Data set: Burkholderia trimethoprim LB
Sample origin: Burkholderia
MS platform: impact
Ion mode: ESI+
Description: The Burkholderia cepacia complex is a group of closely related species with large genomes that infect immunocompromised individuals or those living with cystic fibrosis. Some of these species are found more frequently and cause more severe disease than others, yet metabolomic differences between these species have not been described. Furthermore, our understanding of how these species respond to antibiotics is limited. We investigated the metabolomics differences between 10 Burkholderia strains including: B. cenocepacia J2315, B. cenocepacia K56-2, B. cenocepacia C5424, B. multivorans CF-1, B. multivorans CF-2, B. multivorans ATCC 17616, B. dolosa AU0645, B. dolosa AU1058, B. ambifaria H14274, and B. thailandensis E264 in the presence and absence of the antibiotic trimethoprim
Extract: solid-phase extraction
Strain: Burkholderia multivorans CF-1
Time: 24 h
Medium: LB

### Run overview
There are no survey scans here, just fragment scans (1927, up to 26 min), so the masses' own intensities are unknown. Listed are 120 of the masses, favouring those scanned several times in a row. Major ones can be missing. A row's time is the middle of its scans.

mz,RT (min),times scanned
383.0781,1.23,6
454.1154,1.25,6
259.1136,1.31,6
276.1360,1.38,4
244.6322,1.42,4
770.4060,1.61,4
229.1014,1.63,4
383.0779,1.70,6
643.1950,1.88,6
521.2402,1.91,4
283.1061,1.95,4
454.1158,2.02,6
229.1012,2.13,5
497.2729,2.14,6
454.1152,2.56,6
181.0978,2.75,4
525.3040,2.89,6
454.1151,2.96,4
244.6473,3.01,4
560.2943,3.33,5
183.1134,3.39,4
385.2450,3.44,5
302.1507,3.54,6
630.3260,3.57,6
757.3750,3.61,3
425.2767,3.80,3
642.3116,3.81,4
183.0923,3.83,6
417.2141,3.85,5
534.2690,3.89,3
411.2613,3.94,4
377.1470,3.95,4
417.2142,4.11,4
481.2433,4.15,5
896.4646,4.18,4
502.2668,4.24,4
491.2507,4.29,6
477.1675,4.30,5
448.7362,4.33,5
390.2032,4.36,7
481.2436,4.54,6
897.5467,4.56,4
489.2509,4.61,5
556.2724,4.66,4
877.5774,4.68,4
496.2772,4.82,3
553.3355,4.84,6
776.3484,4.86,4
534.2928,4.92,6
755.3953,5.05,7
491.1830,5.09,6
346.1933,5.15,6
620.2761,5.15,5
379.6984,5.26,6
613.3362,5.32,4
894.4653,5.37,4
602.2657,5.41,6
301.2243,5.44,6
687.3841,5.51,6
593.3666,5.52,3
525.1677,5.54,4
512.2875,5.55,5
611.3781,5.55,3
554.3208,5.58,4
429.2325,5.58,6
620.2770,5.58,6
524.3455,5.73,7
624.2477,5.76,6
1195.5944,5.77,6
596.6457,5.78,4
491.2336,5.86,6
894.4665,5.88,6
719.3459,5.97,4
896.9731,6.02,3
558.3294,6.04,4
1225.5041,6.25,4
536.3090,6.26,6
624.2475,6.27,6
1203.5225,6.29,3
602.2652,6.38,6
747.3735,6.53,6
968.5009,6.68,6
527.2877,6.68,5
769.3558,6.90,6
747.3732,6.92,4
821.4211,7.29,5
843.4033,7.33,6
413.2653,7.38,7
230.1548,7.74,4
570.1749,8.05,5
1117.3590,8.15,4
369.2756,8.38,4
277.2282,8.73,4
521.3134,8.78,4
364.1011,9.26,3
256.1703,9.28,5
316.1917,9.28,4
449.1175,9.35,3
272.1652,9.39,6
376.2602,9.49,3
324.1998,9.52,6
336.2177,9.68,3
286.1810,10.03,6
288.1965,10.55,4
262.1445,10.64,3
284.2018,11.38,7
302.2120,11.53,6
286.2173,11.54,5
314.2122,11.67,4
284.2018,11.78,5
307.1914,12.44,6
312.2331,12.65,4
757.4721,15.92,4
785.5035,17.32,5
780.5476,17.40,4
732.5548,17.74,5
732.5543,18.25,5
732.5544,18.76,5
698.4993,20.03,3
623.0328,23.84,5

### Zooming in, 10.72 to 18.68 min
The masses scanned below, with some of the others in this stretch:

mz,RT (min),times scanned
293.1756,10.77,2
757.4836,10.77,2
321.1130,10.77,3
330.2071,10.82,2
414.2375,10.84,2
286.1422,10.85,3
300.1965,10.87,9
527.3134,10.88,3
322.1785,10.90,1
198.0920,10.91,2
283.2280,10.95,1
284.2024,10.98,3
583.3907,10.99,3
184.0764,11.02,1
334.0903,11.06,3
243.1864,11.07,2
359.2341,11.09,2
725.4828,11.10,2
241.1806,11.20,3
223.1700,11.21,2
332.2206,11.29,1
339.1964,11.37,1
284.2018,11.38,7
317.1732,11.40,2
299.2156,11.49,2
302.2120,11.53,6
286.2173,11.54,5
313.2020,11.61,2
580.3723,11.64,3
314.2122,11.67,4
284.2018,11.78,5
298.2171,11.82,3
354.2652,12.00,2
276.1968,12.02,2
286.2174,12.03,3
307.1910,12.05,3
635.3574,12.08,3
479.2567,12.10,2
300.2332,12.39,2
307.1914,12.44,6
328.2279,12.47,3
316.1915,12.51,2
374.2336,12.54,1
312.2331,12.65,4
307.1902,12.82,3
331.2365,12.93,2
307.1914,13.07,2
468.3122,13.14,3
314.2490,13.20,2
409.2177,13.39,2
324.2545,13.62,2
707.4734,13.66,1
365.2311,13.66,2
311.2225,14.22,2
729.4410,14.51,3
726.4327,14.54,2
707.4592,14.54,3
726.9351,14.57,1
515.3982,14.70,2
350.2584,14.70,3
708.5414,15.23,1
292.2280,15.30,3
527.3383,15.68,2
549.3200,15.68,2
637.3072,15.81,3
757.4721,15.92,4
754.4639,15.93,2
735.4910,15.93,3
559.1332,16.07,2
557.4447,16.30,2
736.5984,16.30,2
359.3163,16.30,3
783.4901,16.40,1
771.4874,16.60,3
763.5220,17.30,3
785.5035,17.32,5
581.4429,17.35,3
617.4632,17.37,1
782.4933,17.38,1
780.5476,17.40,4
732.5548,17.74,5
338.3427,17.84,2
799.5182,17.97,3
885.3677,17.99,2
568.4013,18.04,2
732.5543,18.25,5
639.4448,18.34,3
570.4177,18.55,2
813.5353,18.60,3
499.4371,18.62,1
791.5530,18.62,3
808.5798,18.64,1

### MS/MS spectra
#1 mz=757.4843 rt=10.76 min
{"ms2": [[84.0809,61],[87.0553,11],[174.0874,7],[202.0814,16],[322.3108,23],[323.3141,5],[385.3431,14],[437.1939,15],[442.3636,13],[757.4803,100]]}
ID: Ion C35H65N8O10+, likely [M+H]+ of C35H64N8O10; structure open.
Fragment ions:
- 757.4803 precursor
- 437.1939 C21H29N2O8+
- 385.3431 C22H45N2O3+
- 322.3108 C21H40NO+
- 174.0874 C6H12N3O3+
- 87.0553 C3H7N2O+
- 84.0809 C5H10N+

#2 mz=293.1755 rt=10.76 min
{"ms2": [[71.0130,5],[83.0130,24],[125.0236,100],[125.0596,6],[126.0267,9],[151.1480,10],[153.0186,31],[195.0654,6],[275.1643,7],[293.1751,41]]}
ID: Ion formula C17H25O4+; adduct and structure open.
Fragment ions:
- 293.1751 precursor
- 275.1643 C17H23O3+ (loss of H2O)
- 195.0654 C10H11O4+ (loss of C7H14)
- 153.0186 C7H5O4+
- 151.1480 C11H19+
- 125.0596 C7H9O2+
- 125.0236 C6H5O3+
- 83.0130 C4H3O2+
- 71.0130 C3H3O2+

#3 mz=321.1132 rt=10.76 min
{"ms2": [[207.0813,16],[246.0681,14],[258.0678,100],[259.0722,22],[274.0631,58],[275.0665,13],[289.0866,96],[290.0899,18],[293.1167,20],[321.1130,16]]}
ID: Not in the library, but it fragments like Terphenyllin (COc1cc(-c2ccc(O)cc2)c(OC)c(O)c1-c1ccc(O)cc1) offset by -18.0106 = -H2O. (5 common, 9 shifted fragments) That gives C20H17O4+. The link is tentative.
Fragment ions:
- 321.1130 precursor
- 289.0866 C19H13O3+ (loss of CH4O)
- 274.0631 C18H10O3+•
- 258.0678 C18H10O2+•
- 246.0681 C17H10O2+•
- 207.0813 C15H11O+

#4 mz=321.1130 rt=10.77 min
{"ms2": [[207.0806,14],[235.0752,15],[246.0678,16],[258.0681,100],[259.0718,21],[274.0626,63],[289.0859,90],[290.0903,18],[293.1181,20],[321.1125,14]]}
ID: Level 3: related to the [M+H]+ ion of Terphenyllin, COc1cc(-c2ccc(O)cc2)c(OC)c(O)c1-c1ccc(O)cc1, with -H2O (-18.0106 Da). (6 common, 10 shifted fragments) Ion formula C20H17O4+. The link is tentative.
Fragment ions:
- 321.1125 precursor
- 289.0859 C19H13O3+ (loss of CH4O)
- 274.0626 C18H10O3+•
- 258.0681 C18H10O2+•
- 246.0678 C17H10O2+•
- 207.0806 C15H11O+

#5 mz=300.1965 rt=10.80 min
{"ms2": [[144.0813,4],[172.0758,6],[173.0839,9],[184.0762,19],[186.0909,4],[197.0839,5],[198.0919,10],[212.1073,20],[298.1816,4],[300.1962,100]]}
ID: [M+H]+ of C19H25NO2; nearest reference CCCCCCC=CCc1c(C)c(O)c2ccccc2[n+]1[O-], or a close isomer.
Fragment ions:
- 300.1962 precursor
- 212.1073 C14H14NO+ (loss of C5H12O)
- 198.0919 C13H12NO+
- 197.0839 C13H11NO+•
- 186.0909 C12H12NO+
- 184.0762 C12H10NO+
- 173.0839 C11H11NO+•
- 172.0758 C11H10NO+
- 144.0813 C10H10N+

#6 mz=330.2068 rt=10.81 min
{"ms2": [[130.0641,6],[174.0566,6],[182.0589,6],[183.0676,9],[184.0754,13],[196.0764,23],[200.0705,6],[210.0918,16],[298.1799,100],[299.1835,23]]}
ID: Ion C20H28NO3+, likely [M+H]+ of C20H27NO3; structure open.
Fragment ions:
- 298.1799 C19H24NO2+ (loss of CH4O)
- 200.0705 C12H10NO2+
- 184.0754 C12H10NO+
Candidates for C20H27NO3 [M+H]+, with the chance of each:
- CCCCCCCCCc1[nH]c2ccccc2c(=O)c1C(=O)OC (in silico) (0.07)
- CCCCCCCCCC(=O)c1c(C(=O)OC)[nH]c2ccccc12 (in silico) (0.05)
- other (0.88)

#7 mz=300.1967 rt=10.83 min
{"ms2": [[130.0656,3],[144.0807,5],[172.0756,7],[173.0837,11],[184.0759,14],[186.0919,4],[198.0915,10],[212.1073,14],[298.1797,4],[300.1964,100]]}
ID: C19H25NO2, [M+H]+, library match (level 2). SMILES CCCCCCC=CCc1c(C)c(O)c2ccccc2[n+]1[O-].
Fragment ions:
- 300.1964 precursor
- 212.1073 C14H14NO+ (loss of C5H12O)
- 198.0915 C13H12NO+
- 186.0919 C12H12NO+
- 184.0759 C12H10NO+
- 173.0837 C11H11NO+•
- 172.0756 C11H10NO+
- 144.0807 C10H10N+
- 130.0656 C9H8N+

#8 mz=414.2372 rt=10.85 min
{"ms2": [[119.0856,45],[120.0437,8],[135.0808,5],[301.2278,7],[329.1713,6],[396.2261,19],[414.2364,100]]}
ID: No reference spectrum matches. Tentative formulas, best first: C21H33N3NaO4+ 0.18. Neutral losses: H2O to 396.2261. Low-mass fragments fit 135.0808 C9H11O+, 119.0856 C9H11+.

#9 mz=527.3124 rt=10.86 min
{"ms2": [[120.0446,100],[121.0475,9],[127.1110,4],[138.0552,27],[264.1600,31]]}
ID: Tentative composition C30H43N2O6+.
Fragment ions:
- 264.1600 C15H22NO3+
- 138.0552 C7H8NO2+
- 127.1110 C8H15O+
- 120.0446 C7H6NO+
Candidates for C15H21NO3 [2M+H]+, with the chance of each:
- N-octanoylanthranilic acid, CCCCCCCC(=O)Nc1ccccc1C(=O)O (0.26)
- octanoyl 2-aminobenzoate, CCCCCCCC(=O)OC(=O)c1ccccc1N (0.05)
- other (0.69)

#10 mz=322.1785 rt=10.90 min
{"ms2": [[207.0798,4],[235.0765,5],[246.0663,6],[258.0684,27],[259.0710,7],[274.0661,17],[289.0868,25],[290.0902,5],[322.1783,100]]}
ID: Ion formula C19H25NNaO2+; adduct and structure open. This ion alone may not settle the call.

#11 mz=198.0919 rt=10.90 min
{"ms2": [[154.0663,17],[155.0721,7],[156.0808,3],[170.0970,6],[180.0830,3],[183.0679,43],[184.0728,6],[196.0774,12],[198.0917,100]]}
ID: Tentative composition C13H12NO+. The call may need more than this one scan.
Fragment ions:
- 198.0917 precursor
- 183.0679 C12H9NO+•
- 170.0970 C12H12N+ (loss of CO)
- 156.0808 C11H10N+ (loss of C2H2O)
- 154.0663 C11H8N+ (loss of C2H4O)

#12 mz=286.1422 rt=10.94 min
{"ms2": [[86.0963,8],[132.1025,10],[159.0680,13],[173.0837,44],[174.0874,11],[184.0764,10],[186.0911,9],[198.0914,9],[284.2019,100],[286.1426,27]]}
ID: Tentative composition C15H21NNaO3+. This scan alone may not settle the call.

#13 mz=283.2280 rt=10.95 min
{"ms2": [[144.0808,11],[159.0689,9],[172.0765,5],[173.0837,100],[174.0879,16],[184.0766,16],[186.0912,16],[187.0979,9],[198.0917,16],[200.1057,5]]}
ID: Tentative composition C17H31O3+. This scan alone may not settle the call. Much of the strong signal is not assigned to this ion.

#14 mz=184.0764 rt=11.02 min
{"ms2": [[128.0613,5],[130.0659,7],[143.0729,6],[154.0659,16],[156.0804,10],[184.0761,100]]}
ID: Tentatively Phenoxazine, c1ccc2c(c1)Nc1ccccc1O2 (C12H9NO, [M+H]+).
Fragment ions:
- 184.0761 precursor
- 156.0804 C11H10N+ (loss of CO)
- 154.0659 C11H8N+ (loss of CH2O)
- 143.0729 C10H9N+•
- 130.0659 C9H8N+ (loss of C3H2O)
- 128.0613 C10H8+•
Candidates for C12H9NO [M+H]+, with the chance of each:
- Phenoxazine, c1ccc2c(c1)Nc1ccccc1O2 (0.63)
- other (0.37)

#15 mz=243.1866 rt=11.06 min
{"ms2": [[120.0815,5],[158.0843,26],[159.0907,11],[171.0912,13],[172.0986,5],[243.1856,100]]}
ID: Ion C16H23N2+, likely [M+H]+ of C16H22N2; structure open. Likely class: Quinolines and derivatives.
Fragment ions:
- 243.1856 precursor
- 171.0912 C11H11N2+ (loss of C5H12)
- 158.0843 C10H10N2+•
- 120.0815 C8H10N+
Candidates for C16H22N2 [M+H]+, with the chance of each:
- 2-heptylquinolin-4-amine, CCCCCCCc1cc(N)c2ccccc2n1 (0.42)
- 2-heptyl-4-methylquinazoline, CCCCCCCc1nc(C)c2ccccc2n1 (0.07)
- 2-butyl-3-propylquinolin-4-amine, CCCCc1nc2ccccc2c(N)c1CCC (0.05)
- 2-heptyl-4-methylidene-1H-1,6-naphthyridine, C=C1C=C(CCCCCCC)Nc2ccncc21 (0.04)
- other (0.42)

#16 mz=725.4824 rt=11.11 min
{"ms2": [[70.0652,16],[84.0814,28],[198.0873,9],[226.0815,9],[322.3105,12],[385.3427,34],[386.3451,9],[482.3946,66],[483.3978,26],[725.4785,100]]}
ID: Tentative composition C36H65N6O9+.
Fragment ions:
- 725.4785 precursor
- 482.3946 C25H50N6O3+•
- 385.3427 C22H45N2O3+
- 322.3105 C21H40NO+
- 226.0815 C7H10N6O3+•
- 198.0873 C8H12N3O3+
- 84.0814 C5H10N+
- 70.0652 C4H8N+

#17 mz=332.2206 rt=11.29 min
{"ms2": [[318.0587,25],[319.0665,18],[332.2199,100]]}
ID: Ion formula C18H31NNaO3+; adduct and structure open. This ion alone may not settle the call.

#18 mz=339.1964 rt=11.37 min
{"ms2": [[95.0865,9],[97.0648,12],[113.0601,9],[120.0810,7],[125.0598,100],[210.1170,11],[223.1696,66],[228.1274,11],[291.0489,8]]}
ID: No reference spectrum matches. Tentative formulas, best first: C22H27O3+ 0.89. Under C22H27O3+: assigned ions: 223.1696 C14H23O2+, 125.0598 C7H9O2+, 113.0601 C6H9O2+, 97.0648 C6H9O+, 95.0865 C7H11+.

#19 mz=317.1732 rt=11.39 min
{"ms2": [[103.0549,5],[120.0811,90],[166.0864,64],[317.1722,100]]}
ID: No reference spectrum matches. Formula: undetermined. Low-mass fragments fit 120.0811 C8H10N+, 103.0549 C8H7+. Commonly read as 120.0811 (phenylalanine immonium), though other structures fit.

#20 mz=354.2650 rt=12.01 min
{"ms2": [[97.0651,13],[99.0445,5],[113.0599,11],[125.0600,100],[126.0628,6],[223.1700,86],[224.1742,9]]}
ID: Ion formula C20H36NO4+; adduct and structure open.
Fragment ions:
- 223.1700 C14H23O2+
- 125.0600 C7H9O2+
- 113.0599 C6H9O2+
- 99.0445 C5H7O2+
- 97.0651 C6H9O+

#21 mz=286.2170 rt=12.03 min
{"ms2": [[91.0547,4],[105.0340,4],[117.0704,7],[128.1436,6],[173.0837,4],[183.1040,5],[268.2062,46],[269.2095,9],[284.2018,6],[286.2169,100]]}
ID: Ion C19H28NO+, likely [M+H]+ of C19H27NO; structure open. Likely class: Quinolines and derivatives.
Fragment ions:
- 286.2169 precursor
- 268.2062 C19H26N+ (loss of H2O)
- 183.1040 C13H13N+•
- 128.1436 C8H18N+
- 117.0704 C9H9+
- 105.0340 C7H5O+
- 91.0547 C7H7+
Candidates for C19H27NO [M+H]+, with the chance of each:
- 1-(4-methylquinolin-2-yl)nonan-1-ol, CCCCCCCCC(O)c1cc(C)c2ccccc2n1 (0.20)
- other (0.80)

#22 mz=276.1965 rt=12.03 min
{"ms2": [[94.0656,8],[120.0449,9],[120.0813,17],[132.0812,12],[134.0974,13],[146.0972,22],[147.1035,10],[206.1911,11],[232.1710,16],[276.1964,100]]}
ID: Ion formula C17H26NO2+; adduct and structure open.
Fragment ions:
- 276.1964 precursor
- 206.1911 C14H24N+ (loss of C3H2O2)
- 146.0972 C10H12N+
- 134.0974 C9H12N+
- 132.0812 C9H10N+
- 120.0813 C8H10N+
- 120.0449 C7H6NO+
- 94.0656 C6H8N+

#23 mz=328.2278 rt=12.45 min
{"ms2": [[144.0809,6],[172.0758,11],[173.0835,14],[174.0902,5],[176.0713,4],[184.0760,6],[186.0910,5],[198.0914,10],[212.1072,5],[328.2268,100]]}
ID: Formula C21H29NO2 ([M+H]+), rings plus double bonds: 8. No structure assigned.
Fragment ions:
- 328.2268 precursor
- 212.1072 C14H14NO+
- 198.0914 C13H12NO+
- 186.0910 C12H12NO+
- 184.0760 C12H10NO+
- 176.0713 C10H10NO2+
- 173.0835 C11H11NO+•
- 172.0758 C11H10NO+
- 144.0809 C10H10N+

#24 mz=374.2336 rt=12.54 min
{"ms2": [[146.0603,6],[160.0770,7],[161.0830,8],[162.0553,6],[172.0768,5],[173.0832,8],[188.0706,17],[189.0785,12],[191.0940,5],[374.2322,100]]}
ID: Ion formula C22H32NO4+; adduct and structure open.
Fragment ions:
- 374.2322 precursor
- 191.0940 C11H13NO2+•
- 189.0785 C11H11NO2+•
- 188.0706 C11H10NO2+
- 173.0832 C11H11NO+•
- 172.0768 C11H10NO+
- 162.0553 C9H8NO2+
- 161.0830 C10H11NO+•
- 160.0770 C10H10NO+
- 146.0603 C9H8NO+

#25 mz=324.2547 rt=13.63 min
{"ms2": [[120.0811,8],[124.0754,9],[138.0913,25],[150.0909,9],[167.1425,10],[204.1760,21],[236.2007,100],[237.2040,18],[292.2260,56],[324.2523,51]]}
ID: Tentative composition C19H34NO3+.
Fragment ions:
- 324.2523 precursor
- 236.2007 C15H26NO+ (loss of C4H8O2)
- 204.1760 C14H22N+
- 167.1425 C11H19O+
- 150.0909 C9H12NO+
- 138.0913 C8H12NO+
- 124.0754 C7H10NO+
- 120.0811 C8H10N+

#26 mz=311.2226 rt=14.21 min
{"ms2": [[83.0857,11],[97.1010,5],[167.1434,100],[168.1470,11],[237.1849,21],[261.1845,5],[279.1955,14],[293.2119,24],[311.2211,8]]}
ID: Ion formula C18H31O4+; adduct and structure open.
Fragment ions:
- 311.2211 precursor
- 293.2119 C18H29O3+ (loss of H2O)
- 279.1955 C17H27O3+ (loss of CH4O)
- 261.1845 C17H25O2+
- 237.1849 C15H25O2+ (loss of C3H6O2)
- 167.1434 C11H19O+
- 97.1010 C7H13+
- 83.0857 C6H11+

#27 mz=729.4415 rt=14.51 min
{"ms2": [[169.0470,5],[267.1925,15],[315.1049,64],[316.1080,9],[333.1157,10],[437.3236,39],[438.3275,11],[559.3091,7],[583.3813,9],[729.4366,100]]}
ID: Ion C36H66NaO13+, likely [M+Na]+ of C36H66O13; structure open.
Fragment ions:
- 729.4366 precursor
- 583.3813 C30H56NaO9+
- 559.3091 C26H48NaO11+
- 437.3236 C24H46NaO5+
- 333.1157 C12H22NaO9+
- 315.1049 C12H20NaO8+
- 169.0470 C6H10NaO4+
Candidates for C36H66O13 [M+Na]+, with the chance of each:
- CCCCCCCCCCCC(CC(=O)OC(CCCCCCC)CC(=O)O)OC1OC(C)C(O)C(O)C1OC1OC(C)C(O)C(O)C1O (in silico) (0.19)
- other (0.81)

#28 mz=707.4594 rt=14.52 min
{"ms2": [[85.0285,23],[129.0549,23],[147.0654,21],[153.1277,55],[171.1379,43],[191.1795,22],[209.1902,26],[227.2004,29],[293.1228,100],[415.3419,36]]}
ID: Comes out with scan 27, and the two masses fit one molecule, C36H66O13, as [M+Na]+ there and [M+H]+ here. That would make the ion C36H67O13+.
Fragment ions:
- 415.3419 C24H47O5+
- 293.1228 C12H21O8+
- 227.2004 C14H27O2+
- 209.1902 C14H25O+
- 191.1795 C14H23+
- 171.1379 C10H19O2+
- 153.1277 C10H17O+
- 147.0654 C6H11O4+
- 129.0549 C6H9O3+
- 85.0285 C4H5O2+
Candidates for C36H66O13 [M+H]+, with the chance of each:
- CCCCCCCCCCCC(CC(=O)OC(CCCCCCC)CC(=O)O)OC1OC(C)C(O)C(O)C1OC1OC(C)C(O)C(O)C1O (in silico) (0.09)
- CCCCCCCCCCCC(CC(=O)O)OC(=O)CC(CCCCCCC)OC1OC(C)C(O)C(O)C1OC1OC(C)C(O)C(O)C1O (in silico) (0.05)
- other (0.86)

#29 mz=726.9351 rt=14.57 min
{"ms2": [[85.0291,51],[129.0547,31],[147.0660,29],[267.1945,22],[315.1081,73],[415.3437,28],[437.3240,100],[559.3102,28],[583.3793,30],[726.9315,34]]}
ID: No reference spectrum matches. Formula: undetermined. Low-mass fragments fit 129.0547 C6H9O3+.

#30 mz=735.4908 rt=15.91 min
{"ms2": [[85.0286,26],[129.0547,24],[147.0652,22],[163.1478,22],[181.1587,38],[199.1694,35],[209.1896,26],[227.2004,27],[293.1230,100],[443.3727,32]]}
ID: Ion C38H71O13+, likely [M+H]+ of C38H70O13; structure open.
Fragment ions:
- 443.3727 C26H51O5+
- 293.1230 C12H21O8+
- 227.2004 C14H27O2+
- 209.1896 C14H25O+
- 199.1694 C12H23O2+
- 181.1587 C12H21O+
- 163.1478 C12H19+
- 147.0652 C6H11O4+
- 129.0547 C6H9O3+
- 85.0286 C4H5O2+
Candidates for C38H70O13 [M+H]+, with the chance of each:
- CCCCCCCCCCCC(CC(=O)OC(CCCCCCCCC)CC(=O)O)OC1OC(C)C(O)C(O)C1OC1OC(C)C(O)C(O)C1O (in silico) (0.12)
- CCCCCCCCCCCC(CC(=O)O)OC(=O)CC(CCCCCCCCC)OC1OC(C)C(O)C(O)C1OC1OC(C)C(O)C(O)C1O (in silico) (0.06)
- other (0.82)

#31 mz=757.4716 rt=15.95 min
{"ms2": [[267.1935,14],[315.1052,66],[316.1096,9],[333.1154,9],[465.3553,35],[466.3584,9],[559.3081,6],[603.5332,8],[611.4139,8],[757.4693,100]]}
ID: Appears at about the same time as scan 30, and together they fit one molecule, C38H70O13, as [M+H]+ there and [M+Na]+ here. That would make the ion C38H70NaO13+.
Fragment ions:
- 757.4693 precursor
- 611.4139 C32H60NaO9+
- 465.3553 C26H50NaO5+
- 333.1154 C12H22NaO9+
- 315.1052 C12H20NaO8+
- 267.1935 C14H28NaO3+
Candidates for C38H70O13 [M+Na]+, with the chance of each:
- CCCCCCCCCCCC(CC(=O)OC(CCCCCCCCC)CC(=O)O)OC1OC(C)C(O)C(O)C1OC1OC(C)C(O)C(O)C1O (in silico) (0.21)
- other (0.79)

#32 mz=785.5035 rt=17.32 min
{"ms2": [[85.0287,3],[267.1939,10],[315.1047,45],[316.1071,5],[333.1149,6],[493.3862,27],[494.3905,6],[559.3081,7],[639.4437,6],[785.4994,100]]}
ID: Likely CCCCCCCCCCCC(CC(=O)O)OC(=O)CC(CCCCCCCCCCC)OC1OC(C)C(O)C(O)C1OC1OC(C)C(O)C(O)C1O or a close isomer (C40H74O13, [M+Na]+). Likely class: Fatty Acyls.
Fragment ions:
- 785.4994 precursor
- 639.4437 C34H64NaO9+
- 493.3862 C28H54NaO5+
- 315.1047 C12H20NaO8+
- 267.1939 C14H28NaO3+
- 85.0287 C4H5O2+

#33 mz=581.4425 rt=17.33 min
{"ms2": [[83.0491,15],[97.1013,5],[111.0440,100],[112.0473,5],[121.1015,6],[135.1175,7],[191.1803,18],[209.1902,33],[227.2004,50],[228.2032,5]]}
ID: C34H61O7+ fits the precursor's mass; [M+H]+ of C34H60O7. Structure not assigned.
Fragment ions:
- 227.2004 C14H27O2+
- 209.1902 C14H25O+
- 191.1803 C14H23+
- 135.1175 C10H15+
- 121.1015 C9H13+
- 111.0440 C6H7O2+
- 97.1013 C7H13+
- 83.0491 C5H7O+

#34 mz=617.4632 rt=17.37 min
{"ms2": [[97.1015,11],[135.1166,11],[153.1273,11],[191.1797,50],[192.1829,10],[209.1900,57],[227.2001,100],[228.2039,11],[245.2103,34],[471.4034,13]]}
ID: Ion C34H65O9+, likely [M+H]+ of C34H64O9; structure open.
Fragment ions:
- 227.2001 C14H27O2+
- 209.1900 C14H25O+
- 191.1797 C14H23+
- 153.1273 C10H17O+
- 135.1166 C10H15+
- 97.1015 C7H13+
Candidates for C34H64O9 [M+H]+, with the chance of each:
- CCCCCCCCCCCC(CC(=O)O)OC(=O)CC(CCCCCCCCCCC)OC1OC(C)C(O)C(O)C1O (0.44)
- other (0.56)

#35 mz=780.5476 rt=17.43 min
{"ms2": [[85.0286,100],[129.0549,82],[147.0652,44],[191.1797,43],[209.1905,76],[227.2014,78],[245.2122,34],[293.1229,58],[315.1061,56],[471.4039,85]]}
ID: Elutes with scan 32, and together they fit one molecule, C40H74O13, as [M+Na]+ there and [M+NH4]+ here. So this ion is probably C40H78NO13+.
Fragment ions:
- 471.4039 C28H55O5+
- 293.1229 C12H21O8+
- 245.2122 C14H29O3+
- 227.2014 C14H27O2+
- 209.1905 C14H25O+
- 191.1797 C14H23+
- 147.0652 C6H11O4+
- 129.0549 C6H9O3+
- 85.0286 C4H5O2+
Candidates for C40H74O13 [M+NH4]+, with the chance of each:
- CCCCCCCCCCCC(CC(=O)O)OC(=O)CC(CCCCCCCCCCC)OC1OC(C)C(O)C(O)C1OC1OC(C)C(O)C(O)C1O (0.43)
- other (0.57)

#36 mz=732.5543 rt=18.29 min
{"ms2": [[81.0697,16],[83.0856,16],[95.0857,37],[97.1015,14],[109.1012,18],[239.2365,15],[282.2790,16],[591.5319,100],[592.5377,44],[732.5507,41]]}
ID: Ion formula C40H79NO8P+; adduct and structure open. Likely class: Glycerophospholipids.
Fragment ions:
- 732.5507 precursor
- 282.2790 C18H36NO+
- 239.2365 C16H31O+
- 109.1012 C8H13+
- 97.1015 C7H13+
- 95.0857 C7H11+
- 83.0856 C6H11+
- 81.0697 C6H9+

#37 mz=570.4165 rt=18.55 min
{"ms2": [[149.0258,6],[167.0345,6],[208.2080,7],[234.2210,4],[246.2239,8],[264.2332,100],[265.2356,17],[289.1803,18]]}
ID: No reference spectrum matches. Tentative formulas, best first: C35H56NO5+ 0.61. Under C35H56NO5+: fragment formulas: 289.1803 C18H25O3+, 264.2332 C17H30NO+, 167.0345 C8H7O4+.

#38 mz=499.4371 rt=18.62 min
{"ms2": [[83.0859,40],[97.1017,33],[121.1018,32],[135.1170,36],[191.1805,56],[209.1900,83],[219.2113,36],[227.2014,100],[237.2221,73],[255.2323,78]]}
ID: Ion formula C30H59O5+; adduct and structure open. Likely class: Fatty Acyls.
Fragment ions:
- 255.2323 C16H31O2+
- 237.2221 C16H29O+
- 227.2014 C14H27O2+
- 219.2113 C16H27+
- 209.1900 C14H25O+
- 191.1805 C14H23+
- 135.1170 C10H15+
- 121.1018 C9H13+
- 97.1017 C7H13+
- 83.0859 C6H11+

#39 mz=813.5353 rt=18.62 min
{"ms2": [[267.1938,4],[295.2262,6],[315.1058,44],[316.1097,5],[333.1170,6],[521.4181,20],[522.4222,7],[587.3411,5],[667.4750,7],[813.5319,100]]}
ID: Ion C42H78NaO13+, likely [M+Na]+ of C42H78O13; structure open.
Fragment ions:
- 813.5319 precursor
- 667.4750 C36H68NaO9+
- 587.3411 C28H52NaO11+
- 521.4181 C30H58NaO5+
- 333.1170 C12H22NaO9+
- 315.1058 C12H20NaO8+
- 267.1938 C14H28NaO3+
Candidates for C42H78O13 [M+Na]+, with the chance of each:
- CCCCCCCCCCCCCC(CC(=O)O)OC(=O)CC(CCCCCCCCCCC)OC1OC(C)C(O)C(O)C1OC1OC(C)C(O)C(O)C1O (in silico) (0.08)
- CCCCCCCCCCCCCC(CC(=O)OC(CCCCCCCCCCC)CC(=O)O)OC1OC(C)C(O)C(O)C1OC1OC(C)C(O)C(O)C1O (in silico) (0.05)
- other (0.87)

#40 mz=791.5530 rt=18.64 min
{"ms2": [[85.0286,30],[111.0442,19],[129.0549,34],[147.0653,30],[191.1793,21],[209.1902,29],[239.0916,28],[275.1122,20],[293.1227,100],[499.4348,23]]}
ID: Comes out with scan 39, and together they fit one molecule, C42H78O13, as [M+Na]+ there and [M+H]+ here. That would make the ion C42H79O13+.
Fragment ions:
- 293.1227 C12H21O8+
- 275.1122 C12H19O7+
- 239.0916 C12H15O5+
- 209.1902 C14H25O+
- 191.1793 C14H23+
- 147.0653 C6H11O4+
- 129.0549 C6H9O3+
- 111.0442 C6H7O2+
- 85.0286 C4H5O2+
Candidates for C42H78O13 [M+H]+, with the chance of each:
- CCCCCCCCCCCCCC(CC(=O)O)OC(=O)CC(CCCCCCCCCCC)OC1OC(C)C(O)C(O)C1OC1OC(C)C(O)C(O)C1O (in silico) (0.09)
- CCCCCCCCCCCCCC(CC(=O)OC(CCCCCCCCCCC)CC(=O)O)OC1OC(C)C(O)C(O)C1OC1OC(C)C(O)C(O)C1O (in silico) (0.03)
- other (0.88)

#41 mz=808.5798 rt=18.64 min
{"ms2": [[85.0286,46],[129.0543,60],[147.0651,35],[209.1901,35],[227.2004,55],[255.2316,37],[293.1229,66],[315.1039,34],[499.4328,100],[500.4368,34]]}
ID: Appears at about the same time as scan 39, and together they fit one molecule, C42H78O13, as [M+Na]+ there and [M+NH4]+ here. That would make the ion C42H82NO13+.
Fragment ions:
- 293.1229 C12H21O8+
- 255.2316 C16H31O2+
- 227.2004 C14H27O2+
- 209.1901 C14H25O+
- 147.0651 C6H11O4+
- 129.0543 C6H9O3+
- 85.0286 C4H5O2+

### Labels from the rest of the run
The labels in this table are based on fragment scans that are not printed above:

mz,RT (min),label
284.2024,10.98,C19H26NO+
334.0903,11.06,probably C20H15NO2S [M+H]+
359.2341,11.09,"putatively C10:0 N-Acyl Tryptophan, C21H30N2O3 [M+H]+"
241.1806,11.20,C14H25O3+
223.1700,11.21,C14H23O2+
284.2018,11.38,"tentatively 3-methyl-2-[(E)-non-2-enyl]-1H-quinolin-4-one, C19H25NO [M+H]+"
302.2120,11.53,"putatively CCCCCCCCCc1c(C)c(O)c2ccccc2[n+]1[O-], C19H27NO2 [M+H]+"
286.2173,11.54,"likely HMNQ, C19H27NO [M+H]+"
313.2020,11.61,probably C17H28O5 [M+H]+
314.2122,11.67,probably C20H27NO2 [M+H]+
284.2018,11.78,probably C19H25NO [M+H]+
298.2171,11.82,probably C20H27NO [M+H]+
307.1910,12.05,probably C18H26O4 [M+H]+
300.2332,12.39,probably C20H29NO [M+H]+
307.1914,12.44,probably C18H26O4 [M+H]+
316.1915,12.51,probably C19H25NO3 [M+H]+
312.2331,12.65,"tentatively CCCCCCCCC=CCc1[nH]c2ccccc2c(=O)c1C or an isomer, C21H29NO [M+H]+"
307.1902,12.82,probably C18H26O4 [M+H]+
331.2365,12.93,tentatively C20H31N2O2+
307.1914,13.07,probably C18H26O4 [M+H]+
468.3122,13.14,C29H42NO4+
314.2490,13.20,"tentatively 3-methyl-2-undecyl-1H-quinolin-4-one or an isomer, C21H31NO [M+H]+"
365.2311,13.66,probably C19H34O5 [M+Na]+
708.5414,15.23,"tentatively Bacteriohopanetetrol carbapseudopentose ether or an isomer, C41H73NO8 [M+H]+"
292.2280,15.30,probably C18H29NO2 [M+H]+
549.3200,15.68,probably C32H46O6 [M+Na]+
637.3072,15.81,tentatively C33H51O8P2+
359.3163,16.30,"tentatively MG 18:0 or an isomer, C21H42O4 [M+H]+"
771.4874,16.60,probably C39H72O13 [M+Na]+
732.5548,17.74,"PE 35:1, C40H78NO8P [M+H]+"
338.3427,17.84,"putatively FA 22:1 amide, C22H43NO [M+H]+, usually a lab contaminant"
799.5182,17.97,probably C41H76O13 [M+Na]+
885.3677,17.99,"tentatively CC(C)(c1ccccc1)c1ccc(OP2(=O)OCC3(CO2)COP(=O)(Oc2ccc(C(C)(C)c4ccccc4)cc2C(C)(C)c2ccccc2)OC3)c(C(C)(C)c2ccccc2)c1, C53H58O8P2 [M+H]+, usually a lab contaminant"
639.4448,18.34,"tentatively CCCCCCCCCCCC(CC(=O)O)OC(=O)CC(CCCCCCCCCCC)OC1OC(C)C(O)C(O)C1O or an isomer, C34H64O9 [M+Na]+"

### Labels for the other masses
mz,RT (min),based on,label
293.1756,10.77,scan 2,C17H25O4+
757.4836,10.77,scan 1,probably C35H64N8O10 [M+H]+
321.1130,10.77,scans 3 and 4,C20H17O4+
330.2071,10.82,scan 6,probably C20H27NO3 [M+H]+
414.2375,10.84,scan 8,unassigned
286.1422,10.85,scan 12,tentatively C15H21NNaO3+
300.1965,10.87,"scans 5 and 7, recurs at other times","putatively CCCCCCC=CCc1c(C)c(O)c2ccccc2[n+]1[O-], C19H25NO2 [M+H]+ (perhaps background, or a peak's tail)"
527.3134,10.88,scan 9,tentatively C30H43N2O6+
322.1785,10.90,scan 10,probably C19H25NNaO2+
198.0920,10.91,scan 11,tentatively C13H12NO+
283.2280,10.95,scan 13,tentatively C17H31O3+ (the spectrum may be mixed)
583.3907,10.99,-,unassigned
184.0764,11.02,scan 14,"tentatively Phenoxazine, C12H9NO [M+H]+"
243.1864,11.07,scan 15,probably C16H22N2 [M+H]+
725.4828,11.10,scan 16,tentatively C36H65N6O9+
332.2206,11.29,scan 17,probably C18H31NNaO3+
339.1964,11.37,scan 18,unassigned
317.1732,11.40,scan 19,unassigned
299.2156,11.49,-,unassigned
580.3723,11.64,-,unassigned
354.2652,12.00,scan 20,C20H36NO4+
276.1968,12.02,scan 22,C17H26NO2+
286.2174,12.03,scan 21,probably C19H27NO [M+H]+
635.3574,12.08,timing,probably [2M+Na]+ of the molecule that gives 307.1910 (C18H26O4)
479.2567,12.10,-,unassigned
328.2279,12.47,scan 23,probably C21H29NO2 [M+H]+
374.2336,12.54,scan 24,C22H32NO4+
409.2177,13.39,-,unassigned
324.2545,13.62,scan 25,tentatively C19H34NO3+
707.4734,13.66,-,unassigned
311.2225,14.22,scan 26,C18H31O4+
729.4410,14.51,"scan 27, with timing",probably [M+Na]+ of the molecule that gives 707.4592 (C36H66O13)
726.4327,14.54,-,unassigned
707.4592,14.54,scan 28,probably C36H66O13 [M+H]+
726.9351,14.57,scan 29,unassigned
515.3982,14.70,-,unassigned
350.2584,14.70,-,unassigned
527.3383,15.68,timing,probably [M+H]+ of the molecule that gives 549.3200 (C32H46O6)
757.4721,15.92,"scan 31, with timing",probably [M+Na]+ of the molecule that gives 735.4910 (C38H70O13)
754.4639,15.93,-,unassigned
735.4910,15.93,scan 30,probably C38H70O13 [M+H]+
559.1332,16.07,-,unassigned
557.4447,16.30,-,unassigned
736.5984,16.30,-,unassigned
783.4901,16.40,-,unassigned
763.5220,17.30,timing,probably [M+H]+ of the molecule that gives 785.5035 (C40H74O13)
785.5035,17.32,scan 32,"likely CCCCCCCCCCCC(CC(=O)O)OC(=O)CC(CCCCCCCCCCC)OC1OC(C)C(O)C(O)C1OC1OC(C)C(O)C(O)C1O or an isomer, C40H74O13 [M+Na]+"
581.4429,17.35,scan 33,probably C34H60O7 [M+H]+
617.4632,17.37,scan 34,probably C34H64O9 [M+H]+
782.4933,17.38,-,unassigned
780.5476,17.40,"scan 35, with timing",probably [M+NH4]+ of the molecule that gives 785.5035 (C40H74O13)
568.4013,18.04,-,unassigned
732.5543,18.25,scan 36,C40H79NO8P+
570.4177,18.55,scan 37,unassigned
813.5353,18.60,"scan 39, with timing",probably [M+Na]+ of the molecule that gives 791.5530 (C42H78O13)
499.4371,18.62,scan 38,C30H59O5+
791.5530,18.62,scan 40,probably C42H78O13 [M+H]+
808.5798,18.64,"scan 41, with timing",probably [M+NH4]+ of the molecule that gives 791.5530 (C42H78O13)

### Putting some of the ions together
- At 12.05 min, 2 masses probably come from one molecule, C18H26O4: 307.1910 [M+H]+ and 635.3574 [2M+Na]+.
- At 14.54 min, 2 masses probably come from one molecule, C36H66O13: 707.4592 [M+H]+ and 729.4410 [M+Na]+.
- At 15.68 min, 2 masses probably come from one molecule, C32H46O6: 549.3200 [M+Na]+ and 527.3383 [M+H]+.
- At 15.93 min, 2 masses probably come from one molecule, C38H70O13: 735.4910 [M+H]+ and 757.4721 [M+Na]+.
- At 17.32 min, 3 masses probably come from one molecule, likely CCCCCCCCCCCC(CC(=O)O)OC(=O)CC(CCCCCCCCCCC)OC1OC(C)C(O)C(O)C1OC1OC(C)C(O)C(O)C1O or an isomer (C40H74O13): 785.5035 [M+Na]+, 763.5220 [M+H]+ and 780.5476 [M+NH4]+.
- At 18.62 min, 3 masses probably come from one molecule, C42H78O13: 791.5530 [M+H]+, 813.5353 [M+Na]+ and 808.5798 [M+NH4]+.